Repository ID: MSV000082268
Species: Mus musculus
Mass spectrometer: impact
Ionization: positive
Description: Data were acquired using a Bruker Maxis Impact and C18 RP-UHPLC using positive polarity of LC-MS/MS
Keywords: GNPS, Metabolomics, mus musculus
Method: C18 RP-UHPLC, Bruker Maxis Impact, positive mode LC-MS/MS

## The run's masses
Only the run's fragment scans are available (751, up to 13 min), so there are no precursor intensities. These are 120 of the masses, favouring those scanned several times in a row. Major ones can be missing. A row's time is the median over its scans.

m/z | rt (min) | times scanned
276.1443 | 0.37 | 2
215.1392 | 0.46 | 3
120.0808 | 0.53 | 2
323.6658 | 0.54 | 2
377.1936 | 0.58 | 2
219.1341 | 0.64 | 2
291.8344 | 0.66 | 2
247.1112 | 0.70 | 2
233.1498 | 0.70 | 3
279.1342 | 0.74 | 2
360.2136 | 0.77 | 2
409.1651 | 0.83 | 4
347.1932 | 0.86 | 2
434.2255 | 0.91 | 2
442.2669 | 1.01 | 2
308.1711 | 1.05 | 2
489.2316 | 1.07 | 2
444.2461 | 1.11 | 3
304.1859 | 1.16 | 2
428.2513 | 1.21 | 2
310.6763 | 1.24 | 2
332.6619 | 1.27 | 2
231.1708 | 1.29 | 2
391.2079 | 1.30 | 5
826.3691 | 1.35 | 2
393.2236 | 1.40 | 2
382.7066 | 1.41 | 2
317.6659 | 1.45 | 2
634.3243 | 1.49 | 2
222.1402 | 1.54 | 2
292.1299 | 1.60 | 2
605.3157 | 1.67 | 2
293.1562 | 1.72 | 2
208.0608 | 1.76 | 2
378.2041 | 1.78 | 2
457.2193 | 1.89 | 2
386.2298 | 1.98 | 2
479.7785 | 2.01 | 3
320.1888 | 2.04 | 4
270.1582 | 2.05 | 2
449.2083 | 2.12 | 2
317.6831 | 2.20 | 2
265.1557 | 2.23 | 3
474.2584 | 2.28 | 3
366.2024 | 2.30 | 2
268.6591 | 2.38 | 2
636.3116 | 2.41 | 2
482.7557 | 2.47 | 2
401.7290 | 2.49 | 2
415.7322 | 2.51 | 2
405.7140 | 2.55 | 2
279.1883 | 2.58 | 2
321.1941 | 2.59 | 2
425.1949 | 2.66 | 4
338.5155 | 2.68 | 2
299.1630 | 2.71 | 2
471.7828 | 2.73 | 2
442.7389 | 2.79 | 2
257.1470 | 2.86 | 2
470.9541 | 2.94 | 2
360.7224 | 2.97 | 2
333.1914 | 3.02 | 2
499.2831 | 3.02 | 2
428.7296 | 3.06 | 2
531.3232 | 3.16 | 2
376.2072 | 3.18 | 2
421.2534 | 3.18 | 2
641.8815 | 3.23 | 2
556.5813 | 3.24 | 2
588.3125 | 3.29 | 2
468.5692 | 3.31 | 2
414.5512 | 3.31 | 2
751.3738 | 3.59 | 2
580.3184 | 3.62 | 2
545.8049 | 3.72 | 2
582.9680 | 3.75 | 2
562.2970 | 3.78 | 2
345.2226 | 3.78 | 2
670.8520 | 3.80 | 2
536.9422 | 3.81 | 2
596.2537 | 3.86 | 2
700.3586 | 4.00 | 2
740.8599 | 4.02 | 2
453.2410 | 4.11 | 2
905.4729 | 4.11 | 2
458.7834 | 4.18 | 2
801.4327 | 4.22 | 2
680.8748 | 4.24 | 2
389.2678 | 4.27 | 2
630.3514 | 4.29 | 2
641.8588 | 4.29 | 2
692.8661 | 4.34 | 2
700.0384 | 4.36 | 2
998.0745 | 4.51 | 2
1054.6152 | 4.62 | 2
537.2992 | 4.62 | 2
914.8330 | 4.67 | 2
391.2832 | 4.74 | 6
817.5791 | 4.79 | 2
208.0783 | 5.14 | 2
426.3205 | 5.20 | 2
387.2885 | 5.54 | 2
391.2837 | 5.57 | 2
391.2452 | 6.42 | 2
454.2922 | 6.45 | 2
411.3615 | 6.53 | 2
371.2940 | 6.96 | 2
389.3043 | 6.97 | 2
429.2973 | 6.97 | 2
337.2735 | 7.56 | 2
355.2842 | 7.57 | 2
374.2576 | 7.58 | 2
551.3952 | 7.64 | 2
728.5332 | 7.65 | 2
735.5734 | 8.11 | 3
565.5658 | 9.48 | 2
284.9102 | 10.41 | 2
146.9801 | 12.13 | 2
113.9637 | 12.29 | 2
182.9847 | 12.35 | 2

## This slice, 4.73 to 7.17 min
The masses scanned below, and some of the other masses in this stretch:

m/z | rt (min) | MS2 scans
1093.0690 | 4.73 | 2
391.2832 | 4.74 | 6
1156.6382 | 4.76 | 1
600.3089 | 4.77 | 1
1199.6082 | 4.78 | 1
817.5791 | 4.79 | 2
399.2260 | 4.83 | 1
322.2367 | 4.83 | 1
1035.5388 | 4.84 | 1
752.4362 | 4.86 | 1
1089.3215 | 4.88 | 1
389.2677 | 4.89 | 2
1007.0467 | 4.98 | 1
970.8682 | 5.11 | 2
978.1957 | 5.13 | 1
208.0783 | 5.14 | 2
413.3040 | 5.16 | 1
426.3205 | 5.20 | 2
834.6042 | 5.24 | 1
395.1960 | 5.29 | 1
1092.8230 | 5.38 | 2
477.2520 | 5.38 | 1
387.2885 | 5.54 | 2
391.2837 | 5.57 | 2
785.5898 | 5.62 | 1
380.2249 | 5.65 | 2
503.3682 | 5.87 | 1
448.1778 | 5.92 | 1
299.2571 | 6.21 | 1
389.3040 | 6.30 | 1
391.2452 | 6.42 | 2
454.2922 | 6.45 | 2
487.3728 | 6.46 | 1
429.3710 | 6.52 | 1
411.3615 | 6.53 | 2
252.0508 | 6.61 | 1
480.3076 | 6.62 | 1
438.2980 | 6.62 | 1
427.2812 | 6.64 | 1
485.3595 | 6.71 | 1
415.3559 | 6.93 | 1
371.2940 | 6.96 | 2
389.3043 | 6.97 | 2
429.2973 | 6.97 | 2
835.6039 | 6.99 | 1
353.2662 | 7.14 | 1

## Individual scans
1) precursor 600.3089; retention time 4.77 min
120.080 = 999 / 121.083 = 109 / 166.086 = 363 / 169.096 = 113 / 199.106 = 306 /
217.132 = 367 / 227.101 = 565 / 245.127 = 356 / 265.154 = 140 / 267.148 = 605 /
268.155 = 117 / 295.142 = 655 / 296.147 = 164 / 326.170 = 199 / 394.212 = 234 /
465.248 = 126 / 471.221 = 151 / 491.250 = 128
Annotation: No confident match or formula.

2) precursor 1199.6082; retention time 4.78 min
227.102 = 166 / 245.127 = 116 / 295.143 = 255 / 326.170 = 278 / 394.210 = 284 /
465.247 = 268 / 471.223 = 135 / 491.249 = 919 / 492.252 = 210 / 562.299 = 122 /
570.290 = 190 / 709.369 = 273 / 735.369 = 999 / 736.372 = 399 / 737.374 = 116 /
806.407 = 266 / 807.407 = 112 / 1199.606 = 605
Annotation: Best ion formula, uncertain: C64H83N10O13+. Confidence 0.66.
Possible structures for C64H82N10O13 [M+H]+ (probability): CC(NC(=O)C(NC(=O)C(Cc1ccccc1)NC(=O)C(N)Cc1ccccc1)C(C)C)C(=O)N1CCCC1C(=O)NC(Cc1ccccc1)C(=O)N1CCCC1C(=O)NC(CCC(=O)O)C(=O)NC(C(=O)NC(Cc1ccccc1)C(=O)O)C(C)C (in silico): 0.11; not listed: 0.89
Peaks: m/z 227.102 C10H15N2O4+; m/z 1199.606 C64H83N10O13+ precursor

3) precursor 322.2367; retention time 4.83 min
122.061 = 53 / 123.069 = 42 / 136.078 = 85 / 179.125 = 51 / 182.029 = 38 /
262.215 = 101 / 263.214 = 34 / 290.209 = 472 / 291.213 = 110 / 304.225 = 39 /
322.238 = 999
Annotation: [M+H]+ of C19H31NO3; a weak lead is methyl 12-(5-hydroxy-6-methyl-2-pyridinyl)dodecanoate, COC(=O)CCCCCCCCCCCc1ccc(O)c(C)n1 or something close to it. Confidence 0.50.
Possible structures for C19H31NO3 [M+H]+ (probability): methyl 12-(5-hydroxy-6-methyl-2-pyridinyl)dodecanoate, COC(=O)CCCCCCCCCCCc1ccc(O)c(C)n1: 0.27; not listed: 0.73
Peaks: m/z 122.061 C7H8NO+; m/z 262.215 C17H28NO+ (loss of C2H4O2); m/z 290.209 C18H28NO2+ (loss of CH4O); m/z 304.225 C19H30NO2+ (loss of H2O); m/z 322.238 C19H32NO3+ precursor

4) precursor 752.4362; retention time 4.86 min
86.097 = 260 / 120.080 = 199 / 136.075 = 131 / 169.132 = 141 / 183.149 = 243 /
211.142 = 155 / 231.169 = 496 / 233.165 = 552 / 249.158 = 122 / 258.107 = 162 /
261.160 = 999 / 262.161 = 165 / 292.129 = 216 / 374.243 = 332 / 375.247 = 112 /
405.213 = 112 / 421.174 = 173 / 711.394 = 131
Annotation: Small ions: 86.097 C5H12N+.

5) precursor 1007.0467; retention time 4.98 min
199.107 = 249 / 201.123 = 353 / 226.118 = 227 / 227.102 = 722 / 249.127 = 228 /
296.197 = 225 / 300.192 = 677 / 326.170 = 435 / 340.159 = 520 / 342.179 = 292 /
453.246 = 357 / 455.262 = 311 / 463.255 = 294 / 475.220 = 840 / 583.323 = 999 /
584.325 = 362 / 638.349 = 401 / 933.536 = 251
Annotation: No confident match or formula.

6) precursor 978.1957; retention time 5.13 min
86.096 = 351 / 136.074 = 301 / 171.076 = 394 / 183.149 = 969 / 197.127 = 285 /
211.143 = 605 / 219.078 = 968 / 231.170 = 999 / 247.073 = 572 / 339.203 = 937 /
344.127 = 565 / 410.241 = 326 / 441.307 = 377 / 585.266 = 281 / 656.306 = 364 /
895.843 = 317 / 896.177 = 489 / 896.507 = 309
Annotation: Small ions: 86.096 C5H12N+.

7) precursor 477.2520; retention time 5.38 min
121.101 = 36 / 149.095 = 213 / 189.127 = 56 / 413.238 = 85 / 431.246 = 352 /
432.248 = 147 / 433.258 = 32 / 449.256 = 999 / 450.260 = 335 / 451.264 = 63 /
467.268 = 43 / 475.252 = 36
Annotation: Neutral losses: CO to 449.256, CH2O2 to 431.246.

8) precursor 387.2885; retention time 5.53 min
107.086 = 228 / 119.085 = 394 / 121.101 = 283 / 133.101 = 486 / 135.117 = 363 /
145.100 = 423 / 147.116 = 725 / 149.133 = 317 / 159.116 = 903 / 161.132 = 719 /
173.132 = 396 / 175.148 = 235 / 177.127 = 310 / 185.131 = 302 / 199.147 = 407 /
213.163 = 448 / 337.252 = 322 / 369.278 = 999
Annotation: [M+H-2H2O]+ of C25H42O5; probably COC(=O)CCC(C)C1CCC2C3C(O)C(O)C4CC(O)CCC4(C)C3CCC12C or a near isomer. Confidence 0.84.
Possible structures (probability): COC(=O)CCC(C)C1CCC2C3C(O)C(O)C4CC(O)CCC4(C)C3CCC12C as [M+H-2H2O]+: 0.23; COC(=O)CCC(C)C1CCC2C3C(O)CC4(O)CC(O)CCC4(C)C3CCC12C as [M+H-2H2O]+: 0.08; COC(=O)CCC(C)C1CCC2C3CC(=O)C4CC(O)CCC4(C)C3CCC12C as [M+H-H2O]+: 0.04; not listed: 0.65
Peaks: m/z 107.086 C8H11+; m/z 119.085 C9H11+; m/z 121.101 C9H13+; m/z 133.101 C10H13+; m/z 135.117 C10H15+; m/z 145.100 C11H13+; m/z 147.116 C11H15+; m/z 149.133 C11H17+; m/z 159.116 C12H15+; m/z 161.132 C12H17+; m/z 173.132 C13H17+; m/z 175.148 C13H19+; m/z 177.127 C12H17O+; m/z 185.131 C14H17+; m/z 199.147 C15H19+ (loss of C10H20O3); m/z 213.163 C16H21+ (loss of C9H18O3); m/z 337.252 C24H33O+; m/z 369.278 C25H37O2+ (loss of H2O)

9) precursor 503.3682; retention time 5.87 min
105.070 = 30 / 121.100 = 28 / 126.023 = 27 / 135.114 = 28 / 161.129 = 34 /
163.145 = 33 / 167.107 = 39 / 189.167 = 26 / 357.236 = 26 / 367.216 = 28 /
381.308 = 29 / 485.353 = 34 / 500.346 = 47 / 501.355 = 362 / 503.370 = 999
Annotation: Best ion formula, uncertain: C31H51O5+. A better scan would help confirm this.

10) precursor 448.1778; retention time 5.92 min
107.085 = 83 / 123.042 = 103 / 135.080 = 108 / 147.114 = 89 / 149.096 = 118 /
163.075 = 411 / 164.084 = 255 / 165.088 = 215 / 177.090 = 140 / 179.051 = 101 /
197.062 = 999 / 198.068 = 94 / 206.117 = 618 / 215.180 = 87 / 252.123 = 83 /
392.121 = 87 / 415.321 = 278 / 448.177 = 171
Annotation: C23H30NO6S+; most likely C23H29NO6S as [M+H]+. No structure assigned. Confidence 0.75.
Peaks: m/z 107.085 C8H11+; m/z 135.080 C9H11O+; m/z 149.096 C10H13O+; m/z 163.075 C10H11O2+; m/z 177.090 C11H13O2+; m/z 179.051 C10H11OS+; m/z 197.062 C10H13O2S+; m/z 206.117 C12H16NO2+; m/z 215.180 C16H23+; m/z 252.123 C13H18NO4+ (loss of C10H12O2S); m/z 448.177 C23H30NO6S+ precursor

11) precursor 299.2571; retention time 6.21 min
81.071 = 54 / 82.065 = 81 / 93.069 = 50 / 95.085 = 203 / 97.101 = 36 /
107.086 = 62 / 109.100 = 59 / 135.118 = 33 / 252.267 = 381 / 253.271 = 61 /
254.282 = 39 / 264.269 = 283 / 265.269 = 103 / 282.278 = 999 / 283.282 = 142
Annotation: Small ions: 95.085 C7H11+, 82.065 C5H8N+, 81.071 C6H9+.

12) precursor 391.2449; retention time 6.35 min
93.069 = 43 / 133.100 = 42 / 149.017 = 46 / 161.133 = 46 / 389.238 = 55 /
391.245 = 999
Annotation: Best ion formula, uncertain: C21H36NaO5+. Confidence 0.57.
Peaks: m/z 93.069 C7H9+; m/z 161.133 C12H17+

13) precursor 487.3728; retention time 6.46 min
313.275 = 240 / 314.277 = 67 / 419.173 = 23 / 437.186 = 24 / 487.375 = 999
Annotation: Best ion formula, uncertain: C29H52NaO4+. Another ion of the same compound would help confirm this. Confidence 0.54.
Peaks: m/z 313.275 C19H37O3+ (loss of C10H15NaO); m/z 487.375 C29H52NaO4+ precursor

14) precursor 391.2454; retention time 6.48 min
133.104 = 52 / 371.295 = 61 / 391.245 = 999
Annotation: Ion formula C21H36NaO5+; adduct and structure open. Another ion of the same compound would help confirm this.

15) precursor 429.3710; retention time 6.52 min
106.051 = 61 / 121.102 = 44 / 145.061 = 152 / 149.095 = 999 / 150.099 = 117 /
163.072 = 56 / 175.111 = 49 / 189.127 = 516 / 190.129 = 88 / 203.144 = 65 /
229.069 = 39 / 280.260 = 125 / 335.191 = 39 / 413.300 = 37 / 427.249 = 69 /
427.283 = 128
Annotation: C29H49O2+; most likely C29H48O2 as [M+H]+. No structure assigned. A better scan would help confirm this. Confidence 0.75.
Possible structures for C29H48O2 [M+H]+ (probability): Cc1c(C)c2c(c(C)c1O)CCC(C)(C=CCC(C)CCCC(C)CCCC(C)C)O2: 0.15; Cc1c(C)c2c(c(C)c1O)CCC(C)(CCCC(C)CCCC(C)CCC1CC1C)O2: 0.04; C=C(C)C(CCC(C)CCCC(C)C)CCC1(C)CCc2c(C)c(O)c(C)c(C)c2O1: 0.04; CCCCCCCCCCCCCC=CCC1(C)CCc2c(C)c(O)c(C)c(C)c2O1: 0.03; not listed: 0.74
Peaks: m/z 121.102 C9H13+; m/z 149.095 C10H13O+; m/z 175.111 C12H15O+; m/z 189.127 C13H17O+

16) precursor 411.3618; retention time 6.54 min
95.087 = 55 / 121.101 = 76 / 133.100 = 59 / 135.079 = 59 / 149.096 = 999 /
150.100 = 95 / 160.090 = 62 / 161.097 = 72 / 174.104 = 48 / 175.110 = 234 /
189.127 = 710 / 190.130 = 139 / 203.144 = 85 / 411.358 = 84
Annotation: Elutes with scan 15, and together they fit one molecule, C29H48O2, as [M+H]+ there and [M+H-H2O]+ here. Without that clue: [M+H]+ of C29H46O; a weak lead is CC(C)=CCCC(C)CCCC(C)=CCCC1(C)CCc2cc(C)c(C)c(C)c2O1 or something close to it. Confidence 0.51.
Possible structures (probability): CC(C)=CCCC(C)CCCC(C)=CCCC1(C)CCc2cc(C)c(C)c(C)c2O1 as [M+H]+: 0.09; CC(C)=CCCC(C)CCCC(C)CCCC1(C)CCc2c(C)c(O)c(C)c(C)c2O1 as [M+H-H2O]+: 0.06; CC(C)=CCCC(C)CCCC(C)=CCCC1(C)CCc2c(C)cc(C)c(C)c2O1 as [M+H]+ (in silico): 0.03; not listed: 0.82
Peaks: m/z 121.101 C9H13+; m/z 135.079 C9H11O+; m/z 149.096 C10H13O+; m/z 189.127 C13H17O+; m/z 203.144 C14H19O+; m/z 411.358 C29H47O+ precursor

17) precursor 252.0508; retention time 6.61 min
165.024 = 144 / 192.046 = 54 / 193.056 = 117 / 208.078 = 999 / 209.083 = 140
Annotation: Candidate ion formulas, none certain: C12H14NOS2+ 0.89. If right, neutral C12H13NOS2, [M+H]+. If C12H14NOS2+: assigned ions: 208.078 C11H14NOS+, 192.046 C10H10NOS+.

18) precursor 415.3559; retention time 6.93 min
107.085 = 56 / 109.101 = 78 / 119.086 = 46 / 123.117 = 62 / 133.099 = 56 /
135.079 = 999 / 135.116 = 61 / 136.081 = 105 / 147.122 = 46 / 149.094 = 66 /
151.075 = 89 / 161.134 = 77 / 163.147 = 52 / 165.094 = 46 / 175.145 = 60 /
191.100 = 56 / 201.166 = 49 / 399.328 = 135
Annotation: Small ions: 135.116 C10H15+, 123.117 C9H15+, 109.101 C8H13+, 107.085 C8H11+.

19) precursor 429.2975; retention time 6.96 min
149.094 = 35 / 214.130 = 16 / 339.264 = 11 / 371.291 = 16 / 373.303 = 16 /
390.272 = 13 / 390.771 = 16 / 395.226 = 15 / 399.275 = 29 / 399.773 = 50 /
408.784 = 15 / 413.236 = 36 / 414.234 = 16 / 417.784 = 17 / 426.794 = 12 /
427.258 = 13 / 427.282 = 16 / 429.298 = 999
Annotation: Ion formula C25H42NaO4+; adduct and structure open. Another ion of the same compound would help confirm this.

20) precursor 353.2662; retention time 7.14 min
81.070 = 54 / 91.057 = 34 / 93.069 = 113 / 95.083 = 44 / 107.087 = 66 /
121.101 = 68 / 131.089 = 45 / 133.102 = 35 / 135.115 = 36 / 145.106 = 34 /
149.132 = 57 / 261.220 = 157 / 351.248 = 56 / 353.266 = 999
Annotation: Tentatively the lipid MG 18:3 (C21H36O4, [M+H]+). Confidence 0.58.
Peaks: m/z 81.070 C6H9+; m/z 93.069 C7H9+; m/z 107.087 C8H11+; m/z 121.101 C9H13+; m/z 133.102 C10H13+; m/z 149.132 C11H17+; m/z 261.220 C18H29O+ (loss of C3H8O3); m/z 353.266 C21H37O4+ precursor

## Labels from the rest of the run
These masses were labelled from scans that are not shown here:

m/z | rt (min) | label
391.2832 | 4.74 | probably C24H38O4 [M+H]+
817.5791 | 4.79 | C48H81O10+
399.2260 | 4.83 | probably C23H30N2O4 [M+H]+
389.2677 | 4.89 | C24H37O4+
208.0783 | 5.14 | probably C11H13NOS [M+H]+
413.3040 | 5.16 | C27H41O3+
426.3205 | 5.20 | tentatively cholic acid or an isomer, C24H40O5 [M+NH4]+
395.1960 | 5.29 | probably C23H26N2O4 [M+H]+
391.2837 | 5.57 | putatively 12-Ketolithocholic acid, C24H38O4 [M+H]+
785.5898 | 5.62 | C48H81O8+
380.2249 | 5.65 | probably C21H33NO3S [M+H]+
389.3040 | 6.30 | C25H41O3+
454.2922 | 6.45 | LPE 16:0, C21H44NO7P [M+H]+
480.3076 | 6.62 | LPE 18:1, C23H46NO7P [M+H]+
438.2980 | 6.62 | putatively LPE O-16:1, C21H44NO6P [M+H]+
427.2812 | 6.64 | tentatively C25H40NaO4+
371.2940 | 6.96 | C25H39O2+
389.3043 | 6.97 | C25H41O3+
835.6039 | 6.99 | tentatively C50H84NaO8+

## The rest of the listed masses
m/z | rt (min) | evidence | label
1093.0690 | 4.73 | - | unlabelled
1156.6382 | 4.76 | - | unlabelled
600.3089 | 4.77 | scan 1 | unlabelled
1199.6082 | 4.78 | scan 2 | tentatively C64H83N10O13+
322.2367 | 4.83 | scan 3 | tentatively methyl 12-(5-hydroxy-6-methyl-2-pyridinyl)dodecanoate or an isomer, C19H31NO3 [M+H]+
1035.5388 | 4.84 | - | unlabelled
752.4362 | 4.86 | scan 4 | unlabelled
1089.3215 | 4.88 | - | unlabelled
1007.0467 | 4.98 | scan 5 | unlabelled
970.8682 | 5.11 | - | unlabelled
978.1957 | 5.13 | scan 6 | unlabelled
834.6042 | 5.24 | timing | probably [2M+NH4]+ of the molecule that gives 426.3205 (tentatively cholic acid or an isomer)
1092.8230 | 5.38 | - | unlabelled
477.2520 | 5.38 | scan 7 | unlabelled
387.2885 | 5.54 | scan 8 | likely COC(=O)CCC(C)C1CCC2C3C(O)C(O)C4CC(O)CCC4(C)C3CCC12C or an isomer, C25H42O5 [M+H-2H2O]+
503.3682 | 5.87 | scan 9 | tentatively C31H51O5+
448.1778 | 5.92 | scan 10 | probably C23H29NO6S [M+H]+
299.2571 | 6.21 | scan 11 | unlabelled
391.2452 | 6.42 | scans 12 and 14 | tentatively C21H36NaO5+
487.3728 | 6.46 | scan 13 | tentatively C29H52NaO4+
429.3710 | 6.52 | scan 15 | probably C29H48O2 [M+H]+
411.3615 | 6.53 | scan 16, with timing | tentatively CC(C)=CCCC(C)CCCC(C)=CCCC1(C)CCc2cc(C)c(C)c(C)c2O1 or an isomer, C29H46O [M+H]+, though it may just be [M+H-H2O]+ of the molecule that gives 429.3710 (C29H48O2)
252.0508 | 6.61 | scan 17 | unlabelled
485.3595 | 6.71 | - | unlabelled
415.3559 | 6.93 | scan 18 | unlabelled
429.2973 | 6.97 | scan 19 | probably C25H42NaO4+
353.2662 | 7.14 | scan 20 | tentatively MG 18:3, C21H36O4 [M+H]+

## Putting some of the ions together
- At 5.20 min, 2 masses probably come from one molecule, tentatively cholic acid or an isomer (C24H40O5): 426.3205 [M+NH4]+ and 834.6042 [2M+NH4]+.